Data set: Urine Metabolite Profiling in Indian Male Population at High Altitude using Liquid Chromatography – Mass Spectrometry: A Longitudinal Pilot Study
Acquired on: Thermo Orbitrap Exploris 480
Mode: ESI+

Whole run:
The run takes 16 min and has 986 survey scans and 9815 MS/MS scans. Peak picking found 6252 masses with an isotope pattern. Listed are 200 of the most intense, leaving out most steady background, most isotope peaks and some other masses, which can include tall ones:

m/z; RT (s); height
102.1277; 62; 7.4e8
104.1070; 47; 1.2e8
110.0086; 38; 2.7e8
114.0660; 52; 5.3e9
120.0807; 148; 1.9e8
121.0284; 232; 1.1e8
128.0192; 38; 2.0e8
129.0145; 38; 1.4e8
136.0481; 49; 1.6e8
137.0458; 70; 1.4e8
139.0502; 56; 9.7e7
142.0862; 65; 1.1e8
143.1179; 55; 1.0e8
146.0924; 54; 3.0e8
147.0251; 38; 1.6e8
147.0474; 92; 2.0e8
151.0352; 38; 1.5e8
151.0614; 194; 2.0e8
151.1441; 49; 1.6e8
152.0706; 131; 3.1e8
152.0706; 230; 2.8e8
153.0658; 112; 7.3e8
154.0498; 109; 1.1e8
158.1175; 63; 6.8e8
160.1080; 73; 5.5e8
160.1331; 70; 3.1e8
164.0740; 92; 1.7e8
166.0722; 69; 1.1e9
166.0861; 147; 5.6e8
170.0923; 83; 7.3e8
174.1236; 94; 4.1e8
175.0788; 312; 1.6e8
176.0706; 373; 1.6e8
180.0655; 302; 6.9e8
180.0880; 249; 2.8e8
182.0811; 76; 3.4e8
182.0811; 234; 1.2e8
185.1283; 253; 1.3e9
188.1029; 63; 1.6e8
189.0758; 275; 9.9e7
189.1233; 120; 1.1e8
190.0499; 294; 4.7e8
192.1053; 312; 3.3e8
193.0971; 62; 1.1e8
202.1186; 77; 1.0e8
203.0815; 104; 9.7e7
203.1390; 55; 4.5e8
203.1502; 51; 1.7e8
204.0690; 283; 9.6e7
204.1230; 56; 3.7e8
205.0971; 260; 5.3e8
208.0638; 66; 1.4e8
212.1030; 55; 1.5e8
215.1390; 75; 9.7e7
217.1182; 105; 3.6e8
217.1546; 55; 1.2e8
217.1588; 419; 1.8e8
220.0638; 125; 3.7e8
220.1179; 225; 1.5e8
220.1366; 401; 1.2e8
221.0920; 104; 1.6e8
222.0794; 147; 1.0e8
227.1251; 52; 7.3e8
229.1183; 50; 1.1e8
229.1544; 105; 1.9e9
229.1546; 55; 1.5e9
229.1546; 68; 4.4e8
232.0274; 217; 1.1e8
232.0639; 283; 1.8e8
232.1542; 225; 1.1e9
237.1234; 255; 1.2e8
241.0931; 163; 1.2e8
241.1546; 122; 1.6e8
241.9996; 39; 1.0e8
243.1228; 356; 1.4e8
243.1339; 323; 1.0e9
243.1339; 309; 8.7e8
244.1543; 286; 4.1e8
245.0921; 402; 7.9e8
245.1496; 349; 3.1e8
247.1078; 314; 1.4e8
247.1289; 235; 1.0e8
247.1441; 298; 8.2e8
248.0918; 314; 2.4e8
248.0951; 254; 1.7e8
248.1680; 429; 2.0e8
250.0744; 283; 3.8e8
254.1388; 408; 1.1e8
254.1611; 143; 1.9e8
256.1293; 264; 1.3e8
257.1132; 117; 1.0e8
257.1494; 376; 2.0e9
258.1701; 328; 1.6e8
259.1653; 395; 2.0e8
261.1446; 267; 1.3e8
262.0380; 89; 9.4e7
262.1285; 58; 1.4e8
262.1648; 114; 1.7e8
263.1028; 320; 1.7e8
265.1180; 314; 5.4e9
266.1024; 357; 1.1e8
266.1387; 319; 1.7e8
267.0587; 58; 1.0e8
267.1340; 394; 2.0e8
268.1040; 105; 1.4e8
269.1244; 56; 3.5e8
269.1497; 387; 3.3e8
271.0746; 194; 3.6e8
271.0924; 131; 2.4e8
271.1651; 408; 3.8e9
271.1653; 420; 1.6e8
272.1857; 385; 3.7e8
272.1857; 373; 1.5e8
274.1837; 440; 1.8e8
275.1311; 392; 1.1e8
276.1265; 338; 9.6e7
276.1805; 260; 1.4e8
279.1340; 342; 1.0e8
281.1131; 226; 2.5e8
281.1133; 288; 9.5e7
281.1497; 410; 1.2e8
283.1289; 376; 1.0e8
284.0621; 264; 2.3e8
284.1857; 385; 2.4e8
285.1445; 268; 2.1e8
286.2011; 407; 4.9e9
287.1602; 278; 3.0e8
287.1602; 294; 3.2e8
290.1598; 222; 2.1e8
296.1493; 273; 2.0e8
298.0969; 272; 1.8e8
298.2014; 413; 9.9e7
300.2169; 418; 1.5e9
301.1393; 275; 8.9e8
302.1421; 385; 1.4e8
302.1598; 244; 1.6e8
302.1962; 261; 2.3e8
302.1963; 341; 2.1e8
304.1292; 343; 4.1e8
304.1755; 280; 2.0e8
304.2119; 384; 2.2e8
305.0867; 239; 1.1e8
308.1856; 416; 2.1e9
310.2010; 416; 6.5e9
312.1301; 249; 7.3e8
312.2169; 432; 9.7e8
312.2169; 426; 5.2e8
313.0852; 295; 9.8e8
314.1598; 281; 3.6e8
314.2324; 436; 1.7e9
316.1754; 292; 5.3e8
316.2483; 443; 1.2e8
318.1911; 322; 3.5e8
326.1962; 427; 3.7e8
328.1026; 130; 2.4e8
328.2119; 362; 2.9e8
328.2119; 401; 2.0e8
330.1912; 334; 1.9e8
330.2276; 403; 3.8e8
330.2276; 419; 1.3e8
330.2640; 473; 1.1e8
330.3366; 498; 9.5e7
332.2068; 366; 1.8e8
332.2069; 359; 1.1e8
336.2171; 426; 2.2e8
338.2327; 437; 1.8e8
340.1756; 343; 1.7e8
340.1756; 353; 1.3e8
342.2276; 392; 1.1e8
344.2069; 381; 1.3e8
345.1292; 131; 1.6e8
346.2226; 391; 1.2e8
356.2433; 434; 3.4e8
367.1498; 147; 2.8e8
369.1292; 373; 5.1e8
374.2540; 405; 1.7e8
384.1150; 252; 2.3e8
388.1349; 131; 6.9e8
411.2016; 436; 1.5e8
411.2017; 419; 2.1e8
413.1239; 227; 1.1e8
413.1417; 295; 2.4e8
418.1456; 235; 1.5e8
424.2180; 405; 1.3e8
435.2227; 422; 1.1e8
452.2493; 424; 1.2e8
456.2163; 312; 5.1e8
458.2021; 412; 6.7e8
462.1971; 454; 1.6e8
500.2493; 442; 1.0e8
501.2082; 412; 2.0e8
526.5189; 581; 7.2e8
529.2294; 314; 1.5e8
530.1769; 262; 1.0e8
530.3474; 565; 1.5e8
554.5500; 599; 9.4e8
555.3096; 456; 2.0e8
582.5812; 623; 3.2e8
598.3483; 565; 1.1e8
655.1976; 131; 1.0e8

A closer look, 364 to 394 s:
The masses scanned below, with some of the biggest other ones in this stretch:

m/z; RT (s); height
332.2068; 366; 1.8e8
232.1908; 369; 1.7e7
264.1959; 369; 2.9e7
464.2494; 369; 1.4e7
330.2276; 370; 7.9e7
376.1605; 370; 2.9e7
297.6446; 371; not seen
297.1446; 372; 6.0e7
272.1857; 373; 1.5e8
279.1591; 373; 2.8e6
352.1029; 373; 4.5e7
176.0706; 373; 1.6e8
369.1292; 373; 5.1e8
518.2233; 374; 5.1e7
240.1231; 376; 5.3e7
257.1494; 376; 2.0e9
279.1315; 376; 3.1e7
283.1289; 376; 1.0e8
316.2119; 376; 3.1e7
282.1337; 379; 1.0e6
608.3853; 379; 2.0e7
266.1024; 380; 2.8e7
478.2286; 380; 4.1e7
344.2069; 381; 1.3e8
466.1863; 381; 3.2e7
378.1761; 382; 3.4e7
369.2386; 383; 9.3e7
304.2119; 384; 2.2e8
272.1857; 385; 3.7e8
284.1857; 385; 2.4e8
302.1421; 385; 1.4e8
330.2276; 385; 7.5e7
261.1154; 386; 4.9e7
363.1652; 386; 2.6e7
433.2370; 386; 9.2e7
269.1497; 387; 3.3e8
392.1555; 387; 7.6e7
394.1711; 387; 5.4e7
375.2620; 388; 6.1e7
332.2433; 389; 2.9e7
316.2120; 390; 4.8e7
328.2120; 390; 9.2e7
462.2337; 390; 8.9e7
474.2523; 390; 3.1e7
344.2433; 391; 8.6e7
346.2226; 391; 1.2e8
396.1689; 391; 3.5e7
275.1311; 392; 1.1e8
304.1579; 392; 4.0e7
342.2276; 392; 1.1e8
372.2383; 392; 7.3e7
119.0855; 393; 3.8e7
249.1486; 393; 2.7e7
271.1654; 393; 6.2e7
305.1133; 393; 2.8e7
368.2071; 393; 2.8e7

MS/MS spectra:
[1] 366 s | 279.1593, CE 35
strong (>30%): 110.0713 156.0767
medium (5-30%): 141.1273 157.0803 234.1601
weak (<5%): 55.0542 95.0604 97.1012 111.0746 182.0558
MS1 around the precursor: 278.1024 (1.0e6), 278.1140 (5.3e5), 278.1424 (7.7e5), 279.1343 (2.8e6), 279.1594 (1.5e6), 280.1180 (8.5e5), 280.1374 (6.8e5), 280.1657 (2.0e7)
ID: Low-mass fragments fit 141.1273 C9H17O+, 110.0713 C5H8N3+. Possible markers: 110.0713 (histidine immonium). The spectrum may be mixed.

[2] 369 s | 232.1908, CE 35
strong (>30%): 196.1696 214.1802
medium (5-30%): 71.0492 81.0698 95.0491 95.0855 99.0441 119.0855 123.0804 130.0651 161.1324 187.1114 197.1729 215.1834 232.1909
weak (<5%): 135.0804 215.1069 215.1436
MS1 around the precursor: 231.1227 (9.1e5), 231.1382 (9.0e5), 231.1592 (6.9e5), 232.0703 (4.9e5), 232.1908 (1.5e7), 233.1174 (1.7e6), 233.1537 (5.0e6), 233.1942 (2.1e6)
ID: C12H26NO3+; most likely C12H25NO3 as [M+H]+. No structure assigned. Estimated probability 0.79.
Peak formulas, by exact mass:
- 232.1909 C12H26NO3+ precursor
- 214.1802 C12H24NO2+
- 196.1696 C12H22NO+
- 161.1324 C12H17+
- 123.0804 C8H11O+
- 119.0855 C9H11+
- 99.0441 C5H7O2+
- 95.0855 C7H11+
- 95.0491 C6H7O+
- 81.0698 C6H9+
- 71.0492 C4H7O+

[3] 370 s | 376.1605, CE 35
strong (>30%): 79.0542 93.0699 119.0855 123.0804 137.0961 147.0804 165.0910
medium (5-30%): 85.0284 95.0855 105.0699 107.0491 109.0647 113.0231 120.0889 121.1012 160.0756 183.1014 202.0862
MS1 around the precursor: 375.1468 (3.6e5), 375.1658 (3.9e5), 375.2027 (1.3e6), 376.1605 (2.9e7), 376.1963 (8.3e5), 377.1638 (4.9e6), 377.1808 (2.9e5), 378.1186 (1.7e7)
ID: Composition C16H26NO9+; not identified further. Estimated probability 1.00.
Peak formulas, by exact mass:
- 202.0862 C12H12NO2+
- 183.1014 C10H15O3+
- 165.0910 C10H13O2+
- 160.0756 C10H10NO+
- 147.0804 C10H11O+
- 137.0961 C9H13O+
- 123.0804 C8H11O+
- 121.1012 C9H13+
- 119.0855 C9H11+
- 113.0231 C5H5O3+
- 109.0647 C7H9O+
- 107.0491 C7H7O+
- 105.0699 C8H9+
- 95.0855 C7H11+
- 93.0699 C7H9+
- 85.0284 C4H5O2+
- 79.0542 C6H7+

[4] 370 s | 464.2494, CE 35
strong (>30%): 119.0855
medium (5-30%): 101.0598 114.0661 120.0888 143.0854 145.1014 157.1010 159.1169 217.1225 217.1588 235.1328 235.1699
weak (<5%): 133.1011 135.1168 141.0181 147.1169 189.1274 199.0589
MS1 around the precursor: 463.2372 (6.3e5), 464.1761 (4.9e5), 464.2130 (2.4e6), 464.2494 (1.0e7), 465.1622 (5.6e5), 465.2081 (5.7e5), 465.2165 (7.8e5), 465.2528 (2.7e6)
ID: Low-mass fragments fit 159.1169 C12H15+, 157.1010 C12H13+, 145.1014 C11H13+, 143.0854 C11H11+, 119.0855 C9H11+, 114.0661 C4H8N3O+, 101.0598 C5H9O2+.

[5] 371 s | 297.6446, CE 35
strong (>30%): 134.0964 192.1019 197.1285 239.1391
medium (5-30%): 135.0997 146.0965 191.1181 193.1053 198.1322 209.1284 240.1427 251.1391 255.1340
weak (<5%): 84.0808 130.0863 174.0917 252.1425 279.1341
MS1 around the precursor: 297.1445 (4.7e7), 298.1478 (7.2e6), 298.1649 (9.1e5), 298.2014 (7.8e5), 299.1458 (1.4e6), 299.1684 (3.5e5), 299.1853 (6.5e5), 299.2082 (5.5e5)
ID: Not annotated.

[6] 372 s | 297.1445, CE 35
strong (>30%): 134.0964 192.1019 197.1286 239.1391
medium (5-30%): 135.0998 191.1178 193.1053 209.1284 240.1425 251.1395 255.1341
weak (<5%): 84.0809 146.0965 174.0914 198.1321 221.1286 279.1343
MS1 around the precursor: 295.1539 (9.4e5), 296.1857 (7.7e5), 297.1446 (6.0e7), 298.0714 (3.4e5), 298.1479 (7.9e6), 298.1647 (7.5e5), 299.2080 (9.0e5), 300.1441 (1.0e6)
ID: C14H21N2O5+; most likely C14H20N2O5 as [M+H]+. No structure assigned. Estimated probability 0.99. Class: Carboxylic acids and derivatives.
Chance of each structure for C14H20N2O5 [M+H]+:
- CC(=O)NC(CCCCn1cccc1C(=O)CO)C(=O)O (in silico), p=0.11
- CC(=O)NC(CCCCn1c(C=O)ccc1CO)C(=O)O (in silico), p=0.03
- something else, p=0.86
Peak formulas, by exact mass:
- 279.1343 C14H19N2O4+
- 255.1341 C12H19N2O4+
- 251.1395 C13H19N2O3+
- 239.1391 C12H19N2O3+
- 209.1284 C11H17N2O2+
- 197.1286 C10H17N2O2+
- 192.1019 C11H14NO2+
- 191.1178 C11H15N2O+
- 174.0914 C11H12NO+
- 146.0965 C10H12N+
- 134.0964 C9H12N+
- 84.0809 C5H10N+

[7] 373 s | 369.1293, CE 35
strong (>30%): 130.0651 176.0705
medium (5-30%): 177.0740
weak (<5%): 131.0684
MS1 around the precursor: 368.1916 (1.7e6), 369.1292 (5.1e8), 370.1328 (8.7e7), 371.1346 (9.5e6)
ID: C16H21N2O8+; most likely C16H17NO8 as [M+NH4]+. No structure assigned. Estimated probability 0.99.
Chance of each structure for C16H17NO8 [M+NH4]+:
- O=C(O)Cc1cn(C2OC(C(=O)O)C(O)C(O)C2O)c2ccccc12 (in silico), p=0.13
- Indolylacetylglucuronide, O=C(Cc1c[nH]c2ccccc12)OC1OC(C(=O)O)C(O)C(O)C1O, p=0.05
- something else, p=0.82
Peak formulas, by exact mass:
- 176.0705 C10H10NO2+
- 130.0651 C9H8N+

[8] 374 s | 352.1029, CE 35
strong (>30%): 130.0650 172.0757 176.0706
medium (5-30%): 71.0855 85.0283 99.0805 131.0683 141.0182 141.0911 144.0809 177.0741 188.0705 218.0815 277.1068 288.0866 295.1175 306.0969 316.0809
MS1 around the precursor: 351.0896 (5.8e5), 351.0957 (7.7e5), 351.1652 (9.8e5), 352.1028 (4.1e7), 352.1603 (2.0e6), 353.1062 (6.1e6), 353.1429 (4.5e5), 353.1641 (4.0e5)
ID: Composition C16H18NO8+; not identified further. Estimated probability 1.00.
Peak formulas, by exact mass:
- 316.0809 C16H14NO6+
- 306.0969 C15H16NO6+
- 288.0866 C15H14NO5+
- 277.1068 C15H17O5+
- 218.0815 C12H12NO3+
- 188.0705 C11H10NO2+
- 176.0706 C10H10NO2+
- 172.0757 C11H10NO+
- 144.0809 C10H10N+
- 141.0911 C8H13O2+
- 141.0182 C6H5O4+
- 130.0650 C9H8N+
- 99.0805 C6H11O+
- 85.0283 C4H5O2+
- 71.0855 C5H11+

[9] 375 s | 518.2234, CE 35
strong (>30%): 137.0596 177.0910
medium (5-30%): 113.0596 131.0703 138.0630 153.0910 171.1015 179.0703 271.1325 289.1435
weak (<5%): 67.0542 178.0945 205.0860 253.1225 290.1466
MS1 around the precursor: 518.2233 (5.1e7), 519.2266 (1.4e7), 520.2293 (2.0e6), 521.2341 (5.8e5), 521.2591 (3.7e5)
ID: C23H36NO12+; most likely C23H32O12 as [M+NH4]+. No structure assigned. Estimated probability 0.98.
Peak formulas, by exact mass:
- 289.1435 C17H21O4+
- 271.1325 C17H19O3+
- 179.0703 C10H11O3+
- 177.0910 C11H13O2+
- 171.1015 C9H15O3+
- 153.0910 C9H13O2+
- 137.0596 C8H9O2+
- 131.0703 C6H11O3+
- 113.0596 C6H9O2+

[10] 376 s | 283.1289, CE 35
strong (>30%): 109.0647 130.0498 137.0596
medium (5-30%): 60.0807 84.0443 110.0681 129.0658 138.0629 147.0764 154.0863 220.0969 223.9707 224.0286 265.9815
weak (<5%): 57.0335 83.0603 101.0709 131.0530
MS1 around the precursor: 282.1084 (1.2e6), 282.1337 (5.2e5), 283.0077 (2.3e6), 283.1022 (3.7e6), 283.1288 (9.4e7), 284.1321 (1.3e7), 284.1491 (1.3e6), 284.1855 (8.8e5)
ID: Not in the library, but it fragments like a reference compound (CC=CC=CC(=O)NC(CCC(N)=O)C(=O)O) offset by +42.0106 = +C2H2O. So [M+H]+ of C13H18N2O5. The formula is firmer than the structure.
Peak formulas, by exact mass:
- 154.0863 C8H12NO2+
- 147.0764 C5H11N2O3+
- 137.0596 C8H9O2+
- 130.0498 C5H8NO3+
- 129.0658 C5H9N2O2+
- 109.0647 C7H9O+
- 101.0709 C4H9N2O+
- 84.0443 C4H6NO+
- 83.0603 C4H7N2+
- 57.0335 C3H5O+

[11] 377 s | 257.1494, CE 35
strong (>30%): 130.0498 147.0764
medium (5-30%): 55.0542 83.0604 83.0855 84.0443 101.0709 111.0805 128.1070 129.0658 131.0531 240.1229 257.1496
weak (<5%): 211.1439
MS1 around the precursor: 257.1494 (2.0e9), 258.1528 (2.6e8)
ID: C12H21N2O4+; most likely C12H20N2O4 as [M+H]+. No structure assigned. Estimated probability 0.74. Class: Carboxylic acids and derivatives.
Chance of each structure for C12H20N2O4 [M+H]+:
- N(2)-[(2E)-3-methylhex-2-enoyl]-glutamine, CCCC(C)=CC(=O)NC(CCC(N)=O)C(=O)O, p=0.17
- 5-amino-2-(hept-2-enoylamino)-5-oxopentanoic acid, CCCCC=CC(=O)NC(CCC(N)=O)C(=O)O (in silico), p=0.06
- something else, p=0.77
Peak formulas, by exact mass:
- 257.1496 C12H21N2O4+ precursor
- 240.1229 C12H18NO4+
- 211.1439 C11H19N2O2+
- 147.0764 C5H11N2O3+
- 130.0498 C5H8NO3+
- 129.0658 C5H9N2O2+
- 128.1070 C7H14NO+
- 111.0805 C7H11O+
- 101.0709 C4H9N2O+
- 84.0443 C4H6NO+
- 83.0855 C6H11+
- 83.0604 C4H7N2+
- 55.0542 C4H7+

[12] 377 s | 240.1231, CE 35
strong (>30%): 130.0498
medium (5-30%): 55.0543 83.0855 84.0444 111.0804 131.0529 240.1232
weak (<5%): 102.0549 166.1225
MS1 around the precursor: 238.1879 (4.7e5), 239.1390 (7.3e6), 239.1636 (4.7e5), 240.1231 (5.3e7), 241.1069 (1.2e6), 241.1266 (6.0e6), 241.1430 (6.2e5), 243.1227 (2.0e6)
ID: Elutes with scan 11, and the two masses fit one molecule, C12H20N2O4, as [M+H]+ there and [M+H-NH3]+ here. So this ion is probably C12H18NO4+.
Peak formulas, by exact mass:
- 240.1232 C12H18NO4+ precursor
- 166.1225 C10H16NO+
- 130.0498 C5H8NO3+
- 111.0804 C7H11O+
- 84.0444 C4H6NO+
- 83.0855 C6H11+
- 55.0543 C4H7+

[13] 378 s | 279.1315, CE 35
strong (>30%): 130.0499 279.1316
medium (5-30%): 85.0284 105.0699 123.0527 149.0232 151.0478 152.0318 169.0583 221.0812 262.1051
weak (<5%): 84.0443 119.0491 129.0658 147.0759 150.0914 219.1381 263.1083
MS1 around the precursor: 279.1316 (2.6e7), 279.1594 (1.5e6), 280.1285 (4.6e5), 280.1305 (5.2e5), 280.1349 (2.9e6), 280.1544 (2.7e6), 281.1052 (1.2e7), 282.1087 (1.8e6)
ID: Elutes with scan 11, and the two masses fit one molecule, C12H20N2O4, as [M+H]+ there and [M+Na]+ here. That would make the ion C12H20N2NaO4+.
Chance of each structure for C12H20N2O4 [M+Na]+:
- 5-amino-2-(hept-2-enoylamino)-5-oxopentanoic acid, CCCCC=CC(=O)NC(CCC(N)=O)C(=O)O (in silico), p=0.09
- N(2)-[(2E)-3-methylhex-2-enoyl]-glutamine, CCCC(C)=CC(=O)NC(CCC(N)=O)C(=O)O, p=0.04
- something else, p=0.87
Peak formulas, by exact mass:
- 279.1316 C12H20N2NaO4+ precursor
- 262.1051 C12H17NNaO4+
- 169.0583 C5H10N2NaO3+
- 152.0318 C5H7NNaO3+
- 151.0478 C5H8N2NaO2+
- 150.0914 C9H12NO+
- 149.0232 C8H5O3+
- 147.0759 C5H11N2O3+
- 130.0499 C5H8NO3+
- 129.0658 C5H9N2O2+
- 123.0527 C4H8N2NaO+
- 119.0491 C8H7O+
- 105.0699 C8H9+
- 85.0284 C4H5O2+
- 84.0443 C4H6NO+

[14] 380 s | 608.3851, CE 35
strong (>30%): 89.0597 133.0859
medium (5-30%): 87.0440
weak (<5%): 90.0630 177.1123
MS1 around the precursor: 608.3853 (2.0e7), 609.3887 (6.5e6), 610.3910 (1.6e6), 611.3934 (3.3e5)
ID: Tentative: HO-PEG13-OH (C26H54O14, [M+NH4]+), OCCOCCOCCOCCOCCOCCOCCOCCOCCOCCOCCOCCOCCO, or a close isomer.
Peak formulas, by exact mass:
- 177.1123 C8H17O4+
- 133.0859 C6H13O3+
- 89.0597 C4H9O2+
- 87.0440 C4H7O2+

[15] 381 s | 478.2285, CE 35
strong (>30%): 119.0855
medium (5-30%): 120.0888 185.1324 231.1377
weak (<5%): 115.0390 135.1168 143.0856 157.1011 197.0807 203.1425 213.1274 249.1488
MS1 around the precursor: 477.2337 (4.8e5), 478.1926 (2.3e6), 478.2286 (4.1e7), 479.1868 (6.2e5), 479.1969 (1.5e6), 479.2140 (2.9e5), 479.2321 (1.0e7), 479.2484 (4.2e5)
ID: Ion formula probably C21H36NO11+. Estimated probability 0.51.
Peak formulas, by exact mass:
- 231.1377 C15H19O2+
- 203.1425 C14H19O+
- 185.1324 C14H17+
- 143.0856 C11H11+
- 135.1168 C10H15+
- 119.0855 C9H11+

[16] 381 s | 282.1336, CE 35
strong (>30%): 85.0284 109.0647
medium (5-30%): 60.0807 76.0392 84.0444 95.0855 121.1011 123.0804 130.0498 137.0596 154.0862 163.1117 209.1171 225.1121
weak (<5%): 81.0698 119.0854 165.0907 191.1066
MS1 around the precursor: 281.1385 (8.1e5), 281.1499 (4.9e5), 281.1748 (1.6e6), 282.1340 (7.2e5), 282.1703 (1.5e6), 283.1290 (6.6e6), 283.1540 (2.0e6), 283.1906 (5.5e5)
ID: Ion formula probably C14H20NO5+. Estimated probability 0.83. The spectrum may be mixed.
Peak formulas, by exact mass:
- 225.1121 C12H17O4+
- 209.1171 C12H17O3+
- 191.1066 C12H15O2+
- 165.0907 C10H13O2+
- 163.1117 C11H15O+
- 154.0862 C8H12NO2+
- 137.0596 C8H9O2+
- 130.0498 C5H8NO3+
- 123.0804 C8H11O+
- 121.1011 C9H13+
- 119.0854 C9H11+
- 109.0647 C7H9O+
- 95.0855 C7H11+
- 85.0284 C4H5O2+
- 84.0444 C4H6NO+
- 81.0698 C6H9+
- 76.0392 C2H6NO2+
- 60.0807 C3H10N+

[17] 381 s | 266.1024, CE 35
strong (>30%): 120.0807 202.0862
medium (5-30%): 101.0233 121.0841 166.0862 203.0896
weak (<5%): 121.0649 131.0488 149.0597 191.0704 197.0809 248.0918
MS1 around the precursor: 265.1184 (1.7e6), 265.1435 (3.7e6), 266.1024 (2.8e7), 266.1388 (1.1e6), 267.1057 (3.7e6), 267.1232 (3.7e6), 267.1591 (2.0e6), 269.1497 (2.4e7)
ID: [M+H]+ of C13H15NO5, probably N-succinyl-phenylalanine, O=C(O)CCC(=O)NC(Cc1ccccc1)C(=O)O. Estimated probability 0.73. Class: Carboxylic acids and derivatives.
Chance of each structure for C13H15NO5 [M+H]+:
- N-succinyl-phenylalanine, O=C(O)CCC(=O)NC(Cc1ccccc1)C(=O)O, p=0.73
- something else, p=0.27
Peak formulas, by exact mass:
- 202.0862 C12H12NO2+
- 191.0704 C11H11O3+
- 166.0862 C9H12NO2+ from *NC(Cc1ccccc1)C(=O)O
- 149.0597 C9H9O2+ from *C(Cc1ccccc1)C(=O)O
- 131.0488 C9H7O+
- 120.0807 C8H10N+ phenylalanine immonium
- 101.0233 C4H5O3+ from *C(=O)CCC(=O)O

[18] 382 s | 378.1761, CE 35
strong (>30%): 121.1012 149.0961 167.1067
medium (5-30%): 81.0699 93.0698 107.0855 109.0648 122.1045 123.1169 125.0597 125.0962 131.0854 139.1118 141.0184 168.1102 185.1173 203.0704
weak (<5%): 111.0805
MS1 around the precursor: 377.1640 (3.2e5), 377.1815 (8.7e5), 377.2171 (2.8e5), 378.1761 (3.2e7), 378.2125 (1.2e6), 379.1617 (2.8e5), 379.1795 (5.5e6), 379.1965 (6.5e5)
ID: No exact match. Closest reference: [(2S,3R,4S,5S,6R)-3,4,5-trihydroxy-6-(hydroxymethyl)oxan-2-yl] (2E,6E)-8-hydroxy-2,6-dimethylocta-2,6-dienoate, CC(=CCO)CCC=C(C)C(=O)OC1OC(CO)C(O)C(O)C1O ([M+NH4]+ 364.1966), shifted by +13.9793 (+O -H2). Formula C16H24O9, [M+NH4]+. Treat the relationship as a lead only.
Peak formulas, by exact mass:
- 185.1173 C10H17O3+
- 167.1067 C10H15O2+
- 149.0961 C10H13O+
- 141.0184 C6H5O4+
- 139.1118 C9H15O+
- 131.0854 C10H11+
- 125.0597 C7H9O2+
- 123.1169 C9H15+
- 121.1012 C9H13+
- 111.0805 C7H11O+
- 109.0648 C7H9O+
- 107.0855 C8H11+
- 93.0698 C7H9+
- 81.0699 C6H9+

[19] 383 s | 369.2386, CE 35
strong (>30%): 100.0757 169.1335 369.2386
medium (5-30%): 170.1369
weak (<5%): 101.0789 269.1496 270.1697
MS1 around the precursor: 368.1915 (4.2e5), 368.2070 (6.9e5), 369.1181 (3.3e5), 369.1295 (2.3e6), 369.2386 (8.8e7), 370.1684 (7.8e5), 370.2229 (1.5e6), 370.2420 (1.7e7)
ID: Ion formula probably C19H33N2O5+. Estimated probability 0.90.
Peak formulas, by exact mass:
- 369.2386 C19H33N2O5+ precursor
- 270.1697 C14H24NO4+
- 269.1496 C13H21N2O4+
- 169.1335 C9H17N2O+
- 100.0757 C5H10NO+

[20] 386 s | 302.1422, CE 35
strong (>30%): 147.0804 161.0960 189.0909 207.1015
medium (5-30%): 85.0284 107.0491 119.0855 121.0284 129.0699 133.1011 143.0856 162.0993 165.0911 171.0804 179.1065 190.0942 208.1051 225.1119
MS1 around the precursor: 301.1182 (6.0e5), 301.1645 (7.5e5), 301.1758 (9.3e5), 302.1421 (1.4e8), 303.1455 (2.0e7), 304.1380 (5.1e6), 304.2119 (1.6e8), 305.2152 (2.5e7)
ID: Composition C14H24NO4S+; not identified further. Estimated probability 0.92.
Peak formulas, by exact mass:
- 225.1119 C12H17O4+
- 207.1015 C12H15O3+
- 189.0909 C12H13O2+
- 179.1065 C11H15O2+
- 171.0804 C12H11O+
- 165.0911 C10H13O2+
- 161.0960 C11H13O+
- 147.0804 C10H11O+
- 143.0856 C11H11+
- 133.1011 C10H13+
- 129.0699 C10H9+
- 121.0284 C7H5O2+
- 119.0855 C9H11+
- 107.0491 C7H7O+
- 85.0284 C4H5O2+

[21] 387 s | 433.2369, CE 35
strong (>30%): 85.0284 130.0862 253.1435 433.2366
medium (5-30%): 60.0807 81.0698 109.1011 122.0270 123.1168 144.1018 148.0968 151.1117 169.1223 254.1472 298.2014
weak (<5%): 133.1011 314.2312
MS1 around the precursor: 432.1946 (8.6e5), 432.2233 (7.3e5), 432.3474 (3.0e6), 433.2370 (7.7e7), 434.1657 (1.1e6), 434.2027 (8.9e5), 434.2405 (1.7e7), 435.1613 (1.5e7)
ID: C20H37N2O6S+; most likely C20H36N2O6S as [M+H]+. No structure assigned. Estimated probability 0.93.
Chance of each structure for C20H36N2O6S [M+H]+:
- CCCCCC=CC(CC(=O)OC(CC(=O)[O-])C[N+](C)(C)C)SCC(N)C(=O)O (in silico), p=0.14
- CCCCCC=CC(CC(=O)OC(CCC(=O)[O-])[N+](C)(C)C)SCC(N)C(=O)O (in silico), p=0.03
- something else, p=0.83
Peak formulas, by exact mass:
- 433.2366 C20H37N2O6S+ precursor
- 298.2014 C16H28NO4+
- 253.1435 C14H21O4+
- 169.1223 C10H17O2+
- 151.1117 C10H15O+
- 148.0968 C6H14NO3+
- 144.1018 C7H14NO2+
- 133.1011 C10H13+
- 130.0862 C6H12NO2+
- 123.1168 C9H15+
- 122.0270 C3H8NO2S+
- 109.1011 C8H13+
- 85.0284 C4H5O2+
- 81.0698 C6H9+
- 60.0807 C3H10N+

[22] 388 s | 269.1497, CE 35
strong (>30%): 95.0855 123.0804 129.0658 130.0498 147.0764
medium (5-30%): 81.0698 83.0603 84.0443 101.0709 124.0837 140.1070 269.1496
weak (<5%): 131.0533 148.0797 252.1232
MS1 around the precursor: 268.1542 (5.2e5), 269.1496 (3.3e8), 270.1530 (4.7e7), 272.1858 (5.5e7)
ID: Level 3: related to the [M+H]+ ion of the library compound, CCCCC=CC(=O)NC(CCC(N)=O)C(=O)O, with +C (+12.0000 Da). Ion C13H21N2O4+, neutral C13H20N2O4.
Peak formulas, by exact mass:
- 269.1496 C13H21N2O4+ precursor
- 252.1232 C13H18NO4+
- 147.0764 C5H11N2O3+
- 140.1070 C8H14NO+
- 130.0498 C5H8NO3+
- 129.0658 C5H9N2O2+
- 123.0804 C8H11O+
- 101.0709 C4H9N2O+
- 95.0855 C7H11+
- 84.0443 C4H6NO+
- 83.0603 C4H7N2+
- 81.0698 C6H9+

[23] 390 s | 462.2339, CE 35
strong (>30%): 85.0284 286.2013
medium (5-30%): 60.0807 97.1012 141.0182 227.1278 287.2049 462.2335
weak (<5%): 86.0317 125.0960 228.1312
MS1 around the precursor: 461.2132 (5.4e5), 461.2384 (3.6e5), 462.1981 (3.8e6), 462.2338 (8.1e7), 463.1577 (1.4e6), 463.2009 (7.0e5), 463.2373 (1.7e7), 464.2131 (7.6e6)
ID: C21H36NO10+; most likely C21H35NO10 as [M+H]+. No structure assigned. Estimated probability 0.86. Class: Fatty Acyls.
Peak formulas, by exact mass:
- 462.2335 C21H36NO10+ precursor
- 286.2013 C15H28NO4+
- 227.1278 C12H19O4+
- 141.0182 C6H5O4+
- 97.1012 C7H13+
- 85.0284 C4H5O2+
- 60.0807 C3H10N+

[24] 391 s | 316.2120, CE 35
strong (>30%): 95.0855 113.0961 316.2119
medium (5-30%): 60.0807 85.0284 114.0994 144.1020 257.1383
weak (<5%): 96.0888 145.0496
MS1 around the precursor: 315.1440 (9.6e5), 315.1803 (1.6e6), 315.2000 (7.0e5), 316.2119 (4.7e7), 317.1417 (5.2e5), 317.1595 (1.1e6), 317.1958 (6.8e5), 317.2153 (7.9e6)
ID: C16H30NO5+; most likely C16H29NO5 as [M+H]+. No structure assigned. Estimated probability 0.90.
Peak formulas, by exact mass:
- 316.2119 C16H30NO5+ precursor
- 257.1383 C13H21O5+
- 145.0496 C6H9O4+
- 144.1020 C7H14NO2+
- 113.0961 C7H13O+
- 95.0855 C7H11+
- 85.0284 C4H5O2+
- 60.0807 C3H10N+

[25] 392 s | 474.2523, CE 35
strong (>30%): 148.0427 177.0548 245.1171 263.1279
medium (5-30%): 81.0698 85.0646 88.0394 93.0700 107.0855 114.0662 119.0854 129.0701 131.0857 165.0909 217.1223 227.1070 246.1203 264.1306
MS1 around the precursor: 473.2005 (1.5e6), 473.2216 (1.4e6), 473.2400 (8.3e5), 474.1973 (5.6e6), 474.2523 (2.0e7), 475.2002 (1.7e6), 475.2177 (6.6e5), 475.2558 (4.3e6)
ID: Low-mass fragments fit 131.0857 C10H11+, 129.0701 C10H9+, 119.0854 C9H11+, 114.0662 C4H8N3O+, 107.0855 C8H11+, 93.0700 C7H9+, 88.0394 C3H6NO2+, 85.0646 C5H9O+, 81.0698 C6H9+.

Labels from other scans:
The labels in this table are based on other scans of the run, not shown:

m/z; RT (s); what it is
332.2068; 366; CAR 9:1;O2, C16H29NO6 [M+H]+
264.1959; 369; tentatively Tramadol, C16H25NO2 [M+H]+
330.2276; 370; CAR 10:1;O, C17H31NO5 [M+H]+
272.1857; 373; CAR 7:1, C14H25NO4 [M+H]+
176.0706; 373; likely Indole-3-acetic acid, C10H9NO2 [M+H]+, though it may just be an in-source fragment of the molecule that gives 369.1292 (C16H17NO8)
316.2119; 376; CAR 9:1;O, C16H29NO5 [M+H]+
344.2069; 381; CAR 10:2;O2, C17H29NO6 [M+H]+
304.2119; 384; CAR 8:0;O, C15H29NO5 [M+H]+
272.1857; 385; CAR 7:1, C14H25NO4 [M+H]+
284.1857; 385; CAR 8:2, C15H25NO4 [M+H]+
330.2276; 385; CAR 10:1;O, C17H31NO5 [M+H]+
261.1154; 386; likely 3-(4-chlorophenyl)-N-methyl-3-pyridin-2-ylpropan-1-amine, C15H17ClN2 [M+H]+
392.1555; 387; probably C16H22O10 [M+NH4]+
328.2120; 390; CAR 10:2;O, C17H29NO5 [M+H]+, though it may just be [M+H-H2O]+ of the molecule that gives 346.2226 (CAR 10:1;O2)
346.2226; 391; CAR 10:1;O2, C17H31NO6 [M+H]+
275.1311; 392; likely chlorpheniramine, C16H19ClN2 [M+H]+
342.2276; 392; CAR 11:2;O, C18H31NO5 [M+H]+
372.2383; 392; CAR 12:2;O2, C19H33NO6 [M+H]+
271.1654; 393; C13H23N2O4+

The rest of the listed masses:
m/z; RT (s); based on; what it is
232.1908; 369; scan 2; probably C12H25NO3 [M+H]+
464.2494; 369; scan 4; unassigned
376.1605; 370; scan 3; C16H26NO9+
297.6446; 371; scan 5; unassigned
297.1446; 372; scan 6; probably C14H20N2O5 [M+H]+
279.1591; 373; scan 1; unassigned
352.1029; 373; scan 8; C16H18NO8+
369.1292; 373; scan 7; probably C16H17NO8 [M+NH4]+
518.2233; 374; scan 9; probably C23H32O12 [M+NH4]+
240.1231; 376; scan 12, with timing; probably [M+H-NH3]+ of the molecule that gives 257.1494 (C12H20N2O4)
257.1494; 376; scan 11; probably C12H20N2O4 [M+H]+
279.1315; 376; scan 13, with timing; probably [M+Na]+ of the molecule that gives 257.1494 (C12H20N2O4)
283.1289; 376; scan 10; probably C13H18N2O5 [M+H]+
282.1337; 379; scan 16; tentatively C14H20NO5+ (the spectrum may be mixed)
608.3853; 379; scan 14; tentatively HO-PEG13-OH or an isomer, C26H54O14 [M+NH4]+, usually a lab contaminant
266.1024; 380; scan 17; likely N-succinyl-phenylalanine, C13H15NO5 [M+H]+
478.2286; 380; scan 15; tentatively C21H36NO11+
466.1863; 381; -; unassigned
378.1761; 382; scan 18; probably C16H24O9 [M+NH4]+
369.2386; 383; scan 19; tentatively C19H33N2O5+
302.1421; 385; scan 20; C14H24NO4S+
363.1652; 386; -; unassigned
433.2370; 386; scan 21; probably C20H36N2O6S [M+H]+
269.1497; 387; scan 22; probably C13H20N2O4 [M+H]+
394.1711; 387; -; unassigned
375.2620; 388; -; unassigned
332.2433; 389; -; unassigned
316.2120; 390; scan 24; probably C16H29NO5 [M+H]+
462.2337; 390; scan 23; probably C21H35NO10 [M+H]+
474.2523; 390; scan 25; unassigned
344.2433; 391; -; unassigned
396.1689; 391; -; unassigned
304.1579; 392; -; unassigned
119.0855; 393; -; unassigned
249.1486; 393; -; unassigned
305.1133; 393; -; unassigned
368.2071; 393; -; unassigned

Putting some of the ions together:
- At 376 s, 3 masses probably come from one molecule, C12H20N2O4: 257.1494 [M+H]+, 279.1315 [M+Na]+ and 240.1231 [M+H-NH3]+.